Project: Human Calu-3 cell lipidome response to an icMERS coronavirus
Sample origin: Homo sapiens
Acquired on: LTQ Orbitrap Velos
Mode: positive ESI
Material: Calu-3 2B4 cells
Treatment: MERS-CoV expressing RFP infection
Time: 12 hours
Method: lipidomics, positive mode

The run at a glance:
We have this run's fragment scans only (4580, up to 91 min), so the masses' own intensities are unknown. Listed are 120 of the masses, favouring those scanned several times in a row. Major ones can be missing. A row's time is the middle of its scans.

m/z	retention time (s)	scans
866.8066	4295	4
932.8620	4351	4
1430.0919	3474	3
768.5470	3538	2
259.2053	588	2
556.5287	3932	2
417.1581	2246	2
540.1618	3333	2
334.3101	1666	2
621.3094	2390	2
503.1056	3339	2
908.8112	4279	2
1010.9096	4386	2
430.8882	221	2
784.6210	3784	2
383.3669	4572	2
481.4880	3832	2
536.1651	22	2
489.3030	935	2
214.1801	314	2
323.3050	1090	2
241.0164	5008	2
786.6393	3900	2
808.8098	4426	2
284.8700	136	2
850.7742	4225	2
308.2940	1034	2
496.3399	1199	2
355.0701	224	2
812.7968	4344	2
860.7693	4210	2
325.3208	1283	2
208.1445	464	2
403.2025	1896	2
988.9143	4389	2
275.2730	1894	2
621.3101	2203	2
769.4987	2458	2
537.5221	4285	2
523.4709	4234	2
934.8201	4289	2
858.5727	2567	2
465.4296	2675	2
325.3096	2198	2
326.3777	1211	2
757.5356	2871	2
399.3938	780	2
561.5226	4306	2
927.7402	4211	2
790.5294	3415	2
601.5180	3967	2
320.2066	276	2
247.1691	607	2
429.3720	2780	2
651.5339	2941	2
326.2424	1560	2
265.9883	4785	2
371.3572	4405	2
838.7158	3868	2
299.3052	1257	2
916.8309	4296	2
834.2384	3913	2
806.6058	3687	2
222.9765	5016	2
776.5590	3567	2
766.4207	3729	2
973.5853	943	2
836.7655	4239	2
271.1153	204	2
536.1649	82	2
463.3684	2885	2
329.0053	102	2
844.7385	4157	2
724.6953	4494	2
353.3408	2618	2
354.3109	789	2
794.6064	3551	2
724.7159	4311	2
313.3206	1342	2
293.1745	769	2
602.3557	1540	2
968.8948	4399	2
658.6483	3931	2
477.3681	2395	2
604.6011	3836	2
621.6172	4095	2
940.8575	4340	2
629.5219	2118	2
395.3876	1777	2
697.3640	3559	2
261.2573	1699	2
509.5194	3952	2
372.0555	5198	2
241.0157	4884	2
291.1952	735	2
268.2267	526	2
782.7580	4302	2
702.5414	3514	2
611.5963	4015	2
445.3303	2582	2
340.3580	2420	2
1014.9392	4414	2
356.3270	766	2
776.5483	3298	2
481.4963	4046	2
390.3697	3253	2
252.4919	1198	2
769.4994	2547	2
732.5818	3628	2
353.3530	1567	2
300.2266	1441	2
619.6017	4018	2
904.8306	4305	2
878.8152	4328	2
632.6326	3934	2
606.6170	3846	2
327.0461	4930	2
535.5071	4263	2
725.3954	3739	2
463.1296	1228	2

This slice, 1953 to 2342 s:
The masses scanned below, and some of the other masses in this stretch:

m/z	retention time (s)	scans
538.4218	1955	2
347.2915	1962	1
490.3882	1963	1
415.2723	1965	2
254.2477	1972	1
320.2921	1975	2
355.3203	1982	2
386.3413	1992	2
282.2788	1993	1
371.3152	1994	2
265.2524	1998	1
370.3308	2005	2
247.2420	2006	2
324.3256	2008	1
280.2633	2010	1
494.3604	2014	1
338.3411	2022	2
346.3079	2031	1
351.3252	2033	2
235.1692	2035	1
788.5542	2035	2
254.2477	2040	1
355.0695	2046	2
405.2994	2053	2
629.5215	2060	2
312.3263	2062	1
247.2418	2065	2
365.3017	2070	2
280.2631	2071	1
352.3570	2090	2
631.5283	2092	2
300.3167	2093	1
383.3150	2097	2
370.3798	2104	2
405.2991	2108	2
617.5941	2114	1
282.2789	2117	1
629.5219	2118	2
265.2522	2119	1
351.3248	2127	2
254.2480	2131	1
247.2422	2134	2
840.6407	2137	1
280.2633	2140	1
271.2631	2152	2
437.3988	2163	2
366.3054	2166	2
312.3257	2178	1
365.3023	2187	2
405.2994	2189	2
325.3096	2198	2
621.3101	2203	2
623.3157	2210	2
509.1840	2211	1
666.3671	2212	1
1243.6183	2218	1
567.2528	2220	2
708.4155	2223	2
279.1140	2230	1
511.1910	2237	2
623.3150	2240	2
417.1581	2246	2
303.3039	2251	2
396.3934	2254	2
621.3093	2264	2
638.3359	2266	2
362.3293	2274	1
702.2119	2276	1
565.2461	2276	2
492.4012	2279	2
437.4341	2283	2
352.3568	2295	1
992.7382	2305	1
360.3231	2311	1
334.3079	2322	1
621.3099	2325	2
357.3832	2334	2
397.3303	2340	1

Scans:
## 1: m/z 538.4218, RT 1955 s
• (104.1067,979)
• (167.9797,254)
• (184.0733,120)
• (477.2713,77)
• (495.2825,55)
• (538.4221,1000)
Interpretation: Ion C28H61NO6P+, likely [M+H]+ of C28H60NO6P; structure open. Estimated probability 0.99.
Fragment ions: m/z 104.1067 C5H14NO+; m/z 184.0733 C5H15NO4P+; m/z 538.4221 precursor

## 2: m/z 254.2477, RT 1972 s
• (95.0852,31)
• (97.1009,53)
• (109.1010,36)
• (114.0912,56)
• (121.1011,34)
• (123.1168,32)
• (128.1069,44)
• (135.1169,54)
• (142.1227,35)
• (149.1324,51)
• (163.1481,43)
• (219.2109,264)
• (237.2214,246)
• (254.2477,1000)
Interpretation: Ion C16H32NO+, likely [M+H]+ of C16H31NO; structure open. Estimated probability 0.91.
Fragment ions: m/z 95.0852 C7H11+; m/z 97.1009 C7H13+; m/z 109.1010 C8H13+; m/z 114.0912 C6H12NO+; m/z 121.1011 C9H13+; m/z 123.1168 C9H15+; m/z 128.1069 C7H14NO+; m/z 135.1169 C10H15+; m/z 142.1227 C8H16NO+; m/z 219.2109 C16H27+ (H2O + NH3 lost); m/z 237.2214 C16H29O+ (NH3 lost); m/z 254.2477 precursor

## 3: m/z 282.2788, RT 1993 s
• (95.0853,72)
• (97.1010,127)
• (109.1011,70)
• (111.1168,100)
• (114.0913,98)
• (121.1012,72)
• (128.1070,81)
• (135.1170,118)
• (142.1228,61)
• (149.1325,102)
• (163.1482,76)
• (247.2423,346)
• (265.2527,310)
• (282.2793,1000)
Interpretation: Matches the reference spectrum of FA 18:1 amide: C18H35NO, ion [M+H]+.
Fragment ions: m/z 95.0853 C7H11+; m/z 97.1010 C7H13+; m/z 109.1011 C8H13+; m/z 111.1168 C8H15+; m/z 114.0913 C6H12NO+; m/z 121.1012 C9H13+; m/z 128.1070 C7H14NO+; m/z 135.1170 C10H15+; m/z 142.1228 C8H16NO+; m/z 149.1325 C11H17+; m/z 247.2423 C18H31+ (H2O + NH3 lost); m/z 265.2527 C18H33O+ (NH3 lost); m/z 282.2793 precursor

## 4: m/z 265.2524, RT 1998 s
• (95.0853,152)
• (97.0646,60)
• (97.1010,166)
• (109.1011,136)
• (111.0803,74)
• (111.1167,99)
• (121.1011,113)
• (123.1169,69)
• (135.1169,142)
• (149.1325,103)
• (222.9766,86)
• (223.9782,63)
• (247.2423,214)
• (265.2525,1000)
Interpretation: Composition C18H33O+; not identified further. Estimated probability 1.00. Likely class: Fatty Acyls.
Fragment ions: m/z 95.0853 C7H11+; m/z 97.0646 C6H9O+; m/z 97.1010 C7H13+; m/z 109.1011 C8H13+; m/z 111.0803 C7H11O+; m/z 111.1167 C8H15+; m/z 121.1011 C9H13+; m/z 123.1169 C9H15+; m/z 135.1169 C10H15+; m/z 149.1325 C11H17+; m/z 247.2423 C18H31+ (H2O lost); m/z 265.2525 precursor

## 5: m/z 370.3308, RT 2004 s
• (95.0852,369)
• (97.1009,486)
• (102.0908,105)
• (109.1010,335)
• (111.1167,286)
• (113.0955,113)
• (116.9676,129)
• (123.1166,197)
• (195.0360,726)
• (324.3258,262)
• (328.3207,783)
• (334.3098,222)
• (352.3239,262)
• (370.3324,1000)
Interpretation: Ion C22H44NO3+, likely [M+H]+ of C22H43NO3; structure open. Estimated probability 0.90.
Fragment ions: m/z 95.0852 C7H11+; m/z 97.1009 C7H13+; m/z 102.0908 C5H12NO+; m/z 109.1010 C8H13+; m/z 111.1167 C8H15+; m/z 113.0955 C7H13O+; m/z 123.1166 C9H15+; m/z 324.3258 C21H42NO+ (CH2O2 lost); m/z 328.3207 C20H42NO2+ (C2H2O lost); m/z 334.3098 C22H40NO+ (2 H2O lost); m/z 370.3324 precursor
Structure candidates for C22H43NO3 [M+H]+, most likely first: 2-acetamidoicosanoic acid, CCCCCCCCCCCCCCCCCCC(NC(C)=O)C(=O)O 0.19; other 0.81

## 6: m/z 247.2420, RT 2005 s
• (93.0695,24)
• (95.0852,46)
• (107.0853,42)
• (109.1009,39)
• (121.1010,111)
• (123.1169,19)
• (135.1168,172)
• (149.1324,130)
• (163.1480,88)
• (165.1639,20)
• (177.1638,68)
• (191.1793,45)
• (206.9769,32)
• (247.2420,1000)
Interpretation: Composition C18H31+; not identified further. Estimated probability 1.00.
Fragment ions: m/z 93.0695 C7H9+; m/z 95.0852 C7H11+; m/z 107.0853 C8H11+; m/z 109.1009 C8H13+; m/z 121.1010 C9H13+; m/z 123.1169 C9H15+; m/z 135.1168 C10H15+; m/z 149.1324 C11H17+ (C7H14 lost); m/z 163.1480 C12H19+ (C6H12 lost); m/z 165.1639 C12H21+ (C6H10 lost); m/z 177.1638 C13H21+ (C5H10 lost); m/z 191.1793 C14H23+ (C4H8 lost); m/z 247.2420 precursor

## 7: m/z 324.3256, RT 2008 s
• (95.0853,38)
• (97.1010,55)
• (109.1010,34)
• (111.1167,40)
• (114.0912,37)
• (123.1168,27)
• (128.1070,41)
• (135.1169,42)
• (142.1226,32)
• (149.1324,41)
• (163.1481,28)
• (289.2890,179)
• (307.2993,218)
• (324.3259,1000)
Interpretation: Composition C21H42NO+; not identified further. Estimated probability 1.00.
Fragment ions: m/z 95.0853 C7H11+; m/z 97.1010 C7H13+; m/z 109.1010 C8H13+; m/z 111.1167 C8H15+; m/z 114.0912 C6H12NO+; m/z 123.1168 C9H15+; m/z 128.1070 C7H14NO+; m/z 135.1169 C10H15+; m/z 142.1226 C8H16NO+; m/z 149.1324 C11H17+; m/z 163.1481 C12H19+; m/z 289.2890 C21H37+ (H2O + NH3 lost); m/z 307.2993 C21H39O+ (NH3 lost); m/z 324.3259 precursor

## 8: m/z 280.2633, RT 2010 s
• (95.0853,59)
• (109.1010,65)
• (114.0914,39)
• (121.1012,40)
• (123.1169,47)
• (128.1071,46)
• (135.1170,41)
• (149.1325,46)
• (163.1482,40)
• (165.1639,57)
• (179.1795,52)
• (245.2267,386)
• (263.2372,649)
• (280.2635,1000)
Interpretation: Composition C18H34NO+; not identified further. Estimated probability 1.00. Likely class: Fatty Acyls.
Fragment ions: m/z 95.0853 C7H11+; m/z 109.1010 C8H13+; m/z 114.0914 C6H12NO+; m/z 121.1012 C9H13+; m/z 123.1169 C9H15+; m/z 128.1071 C7H14NO+; m/z 135.1170 C10H15+; m/z 149.1325 C11H17+; m/z 163.1482 C12H19+; m/z 165.1639 C12H21+; m/z 179.1795 C13H23+; m/z 245.2267 C18H29+ (H2O + NH3 lost); m/z 263.2372 C18H31O+ (NH3 lost); m/z 280.2635 precursor

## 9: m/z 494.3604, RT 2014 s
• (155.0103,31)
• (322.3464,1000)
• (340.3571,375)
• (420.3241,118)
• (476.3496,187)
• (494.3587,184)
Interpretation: Lipid LPE O-20:1 (C25H52NO6P, [M+H]+); chains and positions are not fixed. Estimated probability 0.91.
Fragment ions: m/z 322.3464 C22H44N+; m/z 340.3571 C22H46NO+; m/z 420.3241 C22H47NO4P+ (C3H6O2 lost); m/z 476.3496 C25H51NO5P+ (H2O lost); m/z 494.3587 precursor

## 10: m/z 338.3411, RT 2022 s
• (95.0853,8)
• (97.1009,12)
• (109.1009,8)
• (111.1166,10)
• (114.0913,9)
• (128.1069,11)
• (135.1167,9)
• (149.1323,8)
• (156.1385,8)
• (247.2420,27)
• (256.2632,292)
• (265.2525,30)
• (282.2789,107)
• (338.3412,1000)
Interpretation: Ion C22H44NO+, likely [M+H]+ of C22H43NO; structure open. Estimated probability 0.98.
Fragment ions: m/z 97.1009 C7H13+; m/z 256.2632 C16H34NO+ (C6H10 lost); m/z 265.2525 C18H33O+ (C4H11N lost); m/z 282.2789 C18H36NO+ (C4H8 lost); m/z 338.3412 precursor

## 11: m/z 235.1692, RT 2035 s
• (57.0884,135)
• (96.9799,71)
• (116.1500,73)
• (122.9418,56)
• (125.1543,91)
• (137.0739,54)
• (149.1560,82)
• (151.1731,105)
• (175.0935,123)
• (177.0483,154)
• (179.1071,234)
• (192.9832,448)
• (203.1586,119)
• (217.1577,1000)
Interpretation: Composition C15H23O2+; not identified further. Estimated probability 0.96.
Fragment ions: m/z 179.1071 C11H15O2+ (C4H8 lost); m/z 217.1577 C15H21O+ (H2O lost)

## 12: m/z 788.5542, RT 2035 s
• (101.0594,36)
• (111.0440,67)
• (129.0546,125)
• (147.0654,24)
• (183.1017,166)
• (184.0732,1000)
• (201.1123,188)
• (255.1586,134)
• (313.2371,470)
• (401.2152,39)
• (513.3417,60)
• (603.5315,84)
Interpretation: Level 3: PC O-38:8 | C46H78NO7P | [M+H]+.
Fragment ions: m/z 111.0440 C6H7O2+; m/z 129.0546 C6H9O3+; m/z 183.1017 C10H15O3+; m/z 184.0732 C5H15NO4P+; m/z 201.1123 C10H17O4+; m/z 255.1586 C14H23O4+; m/z 313.2371 C18H33O4+

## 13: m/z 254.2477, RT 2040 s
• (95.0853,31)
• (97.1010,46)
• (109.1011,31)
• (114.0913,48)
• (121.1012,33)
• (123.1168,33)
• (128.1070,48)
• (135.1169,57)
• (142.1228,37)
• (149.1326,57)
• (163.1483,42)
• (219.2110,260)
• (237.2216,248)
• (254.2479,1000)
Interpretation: Ion C16H32NO+, likely [M+H]+ of C16H31NO; structure open. Estimated probability 0.91.
Fragment ions: m/z 95.0853 C7H11+; m/z 97.1010 C7H13+; m/z 109.1011 C8H13+; m/z 114.0913 C6H12NO+; m/z 121.1012 C9H13+; m/z 123.1168 C9H15+; m/z 128.1070 C7H14NO+; m/z 135.1169 C10H15+; m/z 142.1228 C8H16NO+; m/z 219.2110 C16H27+ (H2O + NH3 lost); m/z 237.2216 C16H29O+ (NH3 lost); m/z 254.2479 precursor

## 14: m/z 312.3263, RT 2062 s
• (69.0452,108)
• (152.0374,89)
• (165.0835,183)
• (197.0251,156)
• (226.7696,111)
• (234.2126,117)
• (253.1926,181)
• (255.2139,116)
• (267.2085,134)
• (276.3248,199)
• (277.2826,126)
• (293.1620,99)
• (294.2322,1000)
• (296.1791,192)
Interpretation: Ion formula probably C20H42NO+. This scan alone may not settle the call. Some main peaks are unassigned, so the spectrum may be mixed.

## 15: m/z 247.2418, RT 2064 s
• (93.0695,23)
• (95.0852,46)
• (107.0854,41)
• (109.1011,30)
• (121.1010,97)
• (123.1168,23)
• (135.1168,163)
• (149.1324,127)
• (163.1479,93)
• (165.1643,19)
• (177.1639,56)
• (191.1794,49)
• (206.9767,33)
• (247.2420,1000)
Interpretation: Composition C18H31+; not identified further. Estimated probability 1.00.
Fragment ions: m/z 93.0695 C7H9+; m/z 95.0852 C7H11+; m/z 107.0854 C8H11+; m/z 109.1011 C8H13+; m/z 121.1010 C9H13+; m/z 123.1168 C9H15+; m/z 135.1168 C10H15+; m/z 149.1324 C11H17+ (C7H14 lost); m/z 163.1479 C12H19+ (C6H12 lost); m/z 165.1643 C12H21+ (C6H10 lost); m/z 177.1639 C13H21+ (C5H10 lost); m/z 191.1794 C14H23+ (C4H8 lost); m/z 247.2420 precursor

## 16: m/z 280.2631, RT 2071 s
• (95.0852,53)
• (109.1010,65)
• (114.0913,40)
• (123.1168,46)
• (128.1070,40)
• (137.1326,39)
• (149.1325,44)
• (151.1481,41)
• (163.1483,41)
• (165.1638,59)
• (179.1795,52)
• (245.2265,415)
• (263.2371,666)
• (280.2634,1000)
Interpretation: Composition C18H34NO+; not identified further. Estimated probability 1.00.
Fragment ions: m/z 95.0852 C7H11+; m/z 109.1010 C8H13+; m/z 114.0913 C6H12NO+; m/z 123.1168 C9H15+; m/z 128.1070 C7H14NO+; m/z 137.1326 C10H17+; m/z 149.1325 C11H17+; m/z 151.1481 C11H19+; m/z 163.1483 C12H19+; m/z 165.1638 C12H21+; m/z 179.1795 C13H23+; m/z 245.2265 C18H29+ (H2O + NH3 lost); m/z 263.2371 C18H31O+ (NH3 lost); m/z 280.2634 precursor

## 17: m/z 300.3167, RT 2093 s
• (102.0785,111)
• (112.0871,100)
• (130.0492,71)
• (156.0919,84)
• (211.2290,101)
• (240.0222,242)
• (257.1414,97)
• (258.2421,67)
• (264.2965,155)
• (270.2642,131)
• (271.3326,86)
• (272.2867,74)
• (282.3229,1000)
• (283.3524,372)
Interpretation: Mass differences fit 2 H2O to 264.2965. No formula scored well. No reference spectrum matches.

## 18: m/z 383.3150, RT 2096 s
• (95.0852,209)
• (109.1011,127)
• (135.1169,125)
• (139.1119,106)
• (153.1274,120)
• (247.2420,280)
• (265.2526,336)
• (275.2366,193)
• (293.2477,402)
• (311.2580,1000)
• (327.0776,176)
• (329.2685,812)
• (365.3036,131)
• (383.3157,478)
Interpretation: Composition C23H43O4+; not identified further. Estimated probability 0.98.
Fragment ions: m/z 95.0852 C7H11+; m/z 109.1011 C8H13+; m/z 135.1169 C10H15+; m/z 139.1119 C9H15O+; m/z 153.1274 C10H17O+; m/z 247.2420 C18H31+; m/z 265.2526 C18H33O+; m/z 293.2477 C19H33O2+ (C4H10O2 lost); m/z 311.2580 C19H35O3+ (C4H8O lost); m/z 329.2685 C19H37O4+ (C4H6 lost); m/z 365.3036 C23H41O3+ (H2O lost); m/z 383.3157 precursor

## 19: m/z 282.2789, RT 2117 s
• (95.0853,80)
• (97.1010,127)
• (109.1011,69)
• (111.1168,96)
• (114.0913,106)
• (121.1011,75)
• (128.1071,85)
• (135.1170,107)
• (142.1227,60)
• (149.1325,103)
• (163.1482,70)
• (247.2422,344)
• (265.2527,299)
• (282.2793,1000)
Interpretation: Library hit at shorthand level: FA 18:1 amide | C18H35NO | [M+H]+. Double-bond position and branching are not determined.
Fragment ions: m/z 95.0853 C7H11+; m/z 97.1010 C7H13+; m/z 109.1011 C8H13+; m/z 111.1168 C8H15+; m/z 114.0913 C6H12NO+; m/z 121.1011 C9H13+; m/z 128.1071 C7H14NO+; m/z 135.1170 C10H15+; m/z 142.1227 C8H16NO+; m/z 149.1325 C11H17+; m/z 247.2422 C18H31+ (H2O + NH3 lost); m/z 265.2527 C18H33O+ (NH3 lost); m/z 282.2793 precursor

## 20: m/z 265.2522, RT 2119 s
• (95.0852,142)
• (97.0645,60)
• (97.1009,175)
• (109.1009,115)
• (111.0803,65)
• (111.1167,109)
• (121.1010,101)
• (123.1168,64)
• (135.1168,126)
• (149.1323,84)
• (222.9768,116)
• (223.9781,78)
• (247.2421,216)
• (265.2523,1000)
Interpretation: Composition C18H33O+; not identified further. Estimated probability 1.00. Likely class: Fatty Acyls.
Fragment ions: m/z 95.0852 C7H11+; m/z 97.0645 C6H9O+; m/z 97.1009 C7H13+; m/z 109.1009 C8H13+; m/z 111.0803 C7H11O+; m/z 111.1167 C8H15+; m/z 121.1010 C9H13+; m/z 123.1168 C9H15+; m/z 135.1168 C10H15+; m/z 149.1323 C11H17+; m/z 247.2421 C18H31+ (H2O lost); m/z 265.2523 precursor

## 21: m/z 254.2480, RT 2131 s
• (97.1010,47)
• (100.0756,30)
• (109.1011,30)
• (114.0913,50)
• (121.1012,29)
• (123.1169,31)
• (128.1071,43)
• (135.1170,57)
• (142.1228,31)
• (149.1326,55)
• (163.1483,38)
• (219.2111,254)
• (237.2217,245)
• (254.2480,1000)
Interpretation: Ion C16H32NO+, likely [M+H]+ of C16H31NO; structure open. Estimated probability 0.91.
Fragment ions: m/z 97.1010 C7H13+; m/z 100.0756 C5H10NO+; m/z 109.1011 C8H13+; m/z 114.0913 C6H12NO+; m/z 121.1012 C9H13+; m/z 123.1169 C9H15+; m/z 128.1071 C7H14NO+; m/z 135.1170 C10H15+; m/z 142.1228 C8H16NO+; m/z 219.2111 C16H27+ (H2O + NH3 lost); m/z 237.2217 C16H29O+ (NH3 lost); m/z 254.2480 precursor

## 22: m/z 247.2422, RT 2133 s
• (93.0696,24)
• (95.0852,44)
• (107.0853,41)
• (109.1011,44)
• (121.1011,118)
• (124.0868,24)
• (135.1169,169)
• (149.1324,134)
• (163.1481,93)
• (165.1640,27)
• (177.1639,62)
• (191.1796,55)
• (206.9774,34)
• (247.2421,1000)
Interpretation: Composition C18H31+; not identified further. Estimated probability 1.00.
Fragment ions: m/z 93.0696 C7H9+; m/z 95.0852 C7H11+; m/z 107.0853 C8H11+; m/z 109.1011 C8H13+; m/z 121.1011 C9H13+; m/z 135.1169 C10H15+; m/z 149.1324 C11H17+ (C7H14 lost); m/z 163.1481 C12H19+ (C6H12 lost); m/z 165.1640 C12H21+ (C6H10 lost); m/z 177.1639 C13H21+ (C5H10 lost); m/z 191.1796 C14H23+ (C4H8 lost); m/z 247.2421 precursor

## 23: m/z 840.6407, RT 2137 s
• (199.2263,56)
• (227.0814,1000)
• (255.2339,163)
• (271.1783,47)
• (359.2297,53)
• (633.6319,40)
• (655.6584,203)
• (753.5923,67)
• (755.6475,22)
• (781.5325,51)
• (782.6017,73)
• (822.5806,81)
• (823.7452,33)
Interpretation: Composition C44H90NO13+; not identified further. This scan alone may not settle the call. Some main peaks are unassigned, so the spectrum may be mixed.

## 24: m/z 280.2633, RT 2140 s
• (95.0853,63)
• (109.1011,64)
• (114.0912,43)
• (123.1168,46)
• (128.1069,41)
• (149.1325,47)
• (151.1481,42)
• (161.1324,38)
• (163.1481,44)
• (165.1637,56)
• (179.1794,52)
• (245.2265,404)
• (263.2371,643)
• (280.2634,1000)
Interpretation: Composition C18H34NO+; not identified further. Estimated probability 1.00. Likely class: Fatty Acyls.
Fragment ions: m/z 95.0853 C7H11+; m/z 109.1011 C8H13+; m/z 114.0912 C6H12NO+; m/z 123.1168 C9H15+; m/z 128.1069 C7H14NO+; m/z 149.1325 C11H17+; m/z 151.1481 C11H19+; m/z 163.1481 C12H19+; m/z 165.1637 C12H21+; m/z 179.1794 C13H23+; m/z 245.2265 C18H29+ (H2O + NH3 lost); m/z 263.2371 C18H31O+ (NH3 lost); m/z 280.2634 precursor

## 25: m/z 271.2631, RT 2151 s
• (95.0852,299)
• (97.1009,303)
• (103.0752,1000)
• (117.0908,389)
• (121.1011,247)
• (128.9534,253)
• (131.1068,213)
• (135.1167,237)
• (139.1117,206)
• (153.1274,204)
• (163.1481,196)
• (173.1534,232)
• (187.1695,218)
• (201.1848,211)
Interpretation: Ion C17H35O2+, likely [M+H]+ of C17H34O2; structure open. Estimated probability 1.00.
Fragment ions: m/z 95.0852 C7H11+; m/z 97.1009 C7H13+; m/z 103.0752 C5H11O2+; m/z 117.0908 C6H13O2+; m/z 121.1011 C9H13+; m/z 131.1068 C7H15O2+; m/z 135.1167 C10H15+; m/z 139.1117 C9H15O+; m/z 173.1534 C10H21O2+ (C7H14 lost); m/z 187.1695 C11H23O2+ (C6H12 lost); m/z 201.1848 C12H25O2+ (C5H10 lost)
Structure candidates for C17H34O2 [M+H]+, most likely first: Methyl hexadecanoate, CCCCCCCCCCCCCCCC(=O)OC 0.25; FA 17:0, CCCCCCCCCCCCCCCCC(=O)O 0.03; other 0.72

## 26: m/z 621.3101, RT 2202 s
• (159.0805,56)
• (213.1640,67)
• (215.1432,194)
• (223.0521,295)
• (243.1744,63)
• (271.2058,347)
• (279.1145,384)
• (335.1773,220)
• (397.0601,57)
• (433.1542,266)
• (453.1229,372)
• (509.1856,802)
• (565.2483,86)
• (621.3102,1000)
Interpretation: Ion C33H51O7P2+, likely [M+H]+ of C33H50O7P2; structure open. Estimated probability 0.96.
Fragment ions: m/z 159.0805 C11H11O+; m/z 213.1640 C16H21+; m/z 215.1432 C15H19O+; m/z 223.0521 C11H12O3P+; m/z 243.1744 C17H23O+; m/z 271.2058 C19H27O+; m/z 279.1145 C15H20O3P+; m/z 335.1773 C19H28O3P+; m/z 397.0601 C17H19O7P2+; m/z 433.1542 C19H31O7P2+; m/z 453.1229 C21H27O7P2+; m/z 509.1856 C25H35O7P2+; m/z 565.2483 C29H43O7P2+ (C4H8 lost); m/z 621.3102 precursor

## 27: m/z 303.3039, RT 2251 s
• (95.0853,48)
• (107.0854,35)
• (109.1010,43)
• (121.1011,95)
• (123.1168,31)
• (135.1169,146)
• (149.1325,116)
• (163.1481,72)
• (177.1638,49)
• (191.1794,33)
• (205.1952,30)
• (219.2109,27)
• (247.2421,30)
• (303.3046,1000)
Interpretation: Composition C22H39+; not identified further. Estimated probability 1.00.
Fragment ions: m/z 95.0853 C7H11+; m/z 107.0854 C8H11+; m/z 109.1010 C8H13+; m/z 121.1011 C9H13+; m/z 123.1168 C9H15+; m/z 135.1169 C10H15+; m/z 149.1325 C11H17+; m/z 163.1481 C12H19+; m/z 177.1638 C13H21+; m/z 191.1794 C14H23+; m/z 205.1952 C15H25+ (C7H14 lost); m/z 219.2109 C16H27+ (C6H12 lost); m/z 247.2421 C18H31+ (C4H8 lost); m/z 303.3046 precursor
Structure candidates for C22H38 [M+H]+, most likely first: CCC=CCC=CCC=CCC=CCCCCCCCCC (in silico) 0.11; other 0.89

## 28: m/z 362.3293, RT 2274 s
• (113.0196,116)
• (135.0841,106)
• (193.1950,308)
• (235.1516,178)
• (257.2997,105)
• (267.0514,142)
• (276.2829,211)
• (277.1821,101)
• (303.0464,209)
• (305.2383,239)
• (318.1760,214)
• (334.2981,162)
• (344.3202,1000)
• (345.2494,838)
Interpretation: Mass differences fit H2O to 344.3202, C2H4 to 334.2981. No formula scored well. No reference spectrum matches.

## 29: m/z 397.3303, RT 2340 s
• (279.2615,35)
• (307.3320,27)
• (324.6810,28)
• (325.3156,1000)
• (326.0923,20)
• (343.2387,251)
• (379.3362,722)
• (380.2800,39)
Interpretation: Ion formula probably C24H45O4+. This scan alone may not settle the call. Some main peaks are unassigned, so the spectrum may be mixed.

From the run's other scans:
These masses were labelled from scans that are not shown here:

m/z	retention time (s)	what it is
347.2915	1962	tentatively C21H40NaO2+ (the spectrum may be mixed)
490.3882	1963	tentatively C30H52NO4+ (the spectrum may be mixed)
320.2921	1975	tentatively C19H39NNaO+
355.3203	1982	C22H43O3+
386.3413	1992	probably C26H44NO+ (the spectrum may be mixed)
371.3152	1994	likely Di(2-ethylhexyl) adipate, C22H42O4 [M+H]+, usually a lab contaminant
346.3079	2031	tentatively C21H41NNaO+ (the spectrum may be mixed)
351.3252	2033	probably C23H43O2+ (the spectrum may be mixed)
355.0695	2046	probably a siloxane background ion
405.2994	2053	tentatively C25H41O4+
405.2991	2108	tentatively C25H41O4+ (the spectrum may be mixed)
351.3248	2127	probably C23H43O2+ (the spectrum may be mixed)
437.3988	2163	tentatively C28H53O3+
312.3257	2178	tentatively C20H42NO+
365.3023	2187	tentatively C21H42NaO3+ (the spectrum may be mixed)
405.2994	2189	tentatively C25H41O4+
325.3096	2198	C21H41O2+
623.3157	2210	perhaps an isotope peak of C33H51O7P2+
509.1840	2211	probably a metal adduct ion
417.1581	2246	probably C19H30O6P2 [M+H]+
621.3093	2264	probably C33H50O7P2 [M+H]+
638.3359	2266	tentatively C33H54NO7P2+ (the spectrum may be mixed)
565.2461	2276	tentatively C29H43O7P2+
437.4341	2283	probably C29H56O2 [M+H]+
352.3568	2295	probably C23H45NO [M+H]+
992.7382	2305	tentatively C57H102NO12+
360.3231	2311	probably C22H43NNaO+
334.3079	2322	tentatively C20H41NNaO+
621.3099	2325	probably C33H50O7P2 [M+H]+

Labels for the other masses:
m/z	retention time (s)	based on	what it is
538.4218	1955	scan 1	probably C28H60NO6P [M+H]+
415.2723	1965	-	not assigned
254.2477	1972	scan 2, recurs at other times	probably C16H31NO [M+H]+ (perhaps background, or a peak's tail)
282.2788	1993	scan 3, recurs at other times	putatively FA 18:1 amide, C18H35NO [M+H]+, usually a lab contaminant (perhaps background, or a peak's tail)
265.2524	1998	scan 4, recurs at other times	C18H33O+ (perhaps background, or a peak's tail)
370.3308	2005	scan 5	probably C22H43NO3 [M+H]+
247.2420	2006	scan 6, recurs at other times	C18H31+ (perhaps background, or a peak's tail)
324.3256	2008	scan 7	C21H42NO+
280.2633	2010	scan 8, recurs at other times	C18H34NO+ (perhaps background, or a peak's tail)
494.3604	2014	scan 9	LPE O-20:1, C25H52NO6P [M+H]+
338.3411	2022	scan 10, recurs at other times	probably C22H43NO [M+H]+ (perhaps background, or a peak's tail)
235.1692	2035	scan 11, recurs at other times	C15H23O2+ (perhaps background, or a peak's tail)
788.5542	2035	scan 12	PC O-38:8, C46H78NO7P [M+H]+
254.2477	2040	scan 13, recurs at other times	probably C16H31NO [M+H]+ (perhaps background, or a peak's tail)
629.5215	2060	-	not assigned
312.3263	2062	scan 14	tentatively C20H42NO+ (the spectrum may be mixed)
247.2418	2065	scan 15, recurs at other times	C18H31+ (perhaps background, or a peak's tail)
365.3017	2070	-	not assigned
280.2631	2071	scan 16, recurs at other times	C18H34NO+ (perhaps background, or a peak's tail)
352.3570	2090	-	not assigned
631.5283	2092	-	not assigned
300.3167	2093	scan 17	not assigned
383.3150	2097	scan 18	C23H43O4+
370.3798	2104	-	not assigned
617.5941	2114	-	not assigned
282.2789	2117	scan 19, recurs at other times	putatively FA 18:1 amide, C18H35NO [M+H]+, usually a lab contaminant (perhaps background, or a peak's tail)
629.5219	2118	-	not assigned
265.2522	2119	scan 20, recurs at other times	C18H33O+ (perhaps background, or a peak's tail)
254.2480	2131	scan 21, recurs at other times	probably C16H31NO [M+H]+ (perhaps background, or a peak's tail)
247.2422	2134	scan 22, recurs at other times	C18H31+ (perhaps background, or a peak's tail)
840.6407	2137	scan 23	probably C44H90NO13+ (the spectrum may be mixed)
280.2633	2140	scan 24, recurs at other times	C18H34NO+ (perhaps background, or a peak's tail)
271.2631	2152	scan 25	probably C17H34O2 [M+H]+
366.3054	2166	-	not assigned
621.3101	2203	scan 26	probably C33H50O7P2 [M+H]+
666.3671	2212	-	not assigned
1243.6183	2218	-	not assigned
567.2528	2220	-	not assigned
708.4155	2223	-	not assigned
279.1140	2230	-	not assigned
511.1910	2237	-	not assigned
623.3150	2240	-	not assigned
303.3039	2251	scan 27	C22H39+
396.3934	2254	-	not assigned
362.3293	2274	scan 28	not assigned
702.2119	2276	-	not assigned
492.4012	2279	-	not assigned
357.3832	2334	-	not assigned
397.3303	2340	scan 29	tentatively C24H45O4+ (the spectrum may be mixed)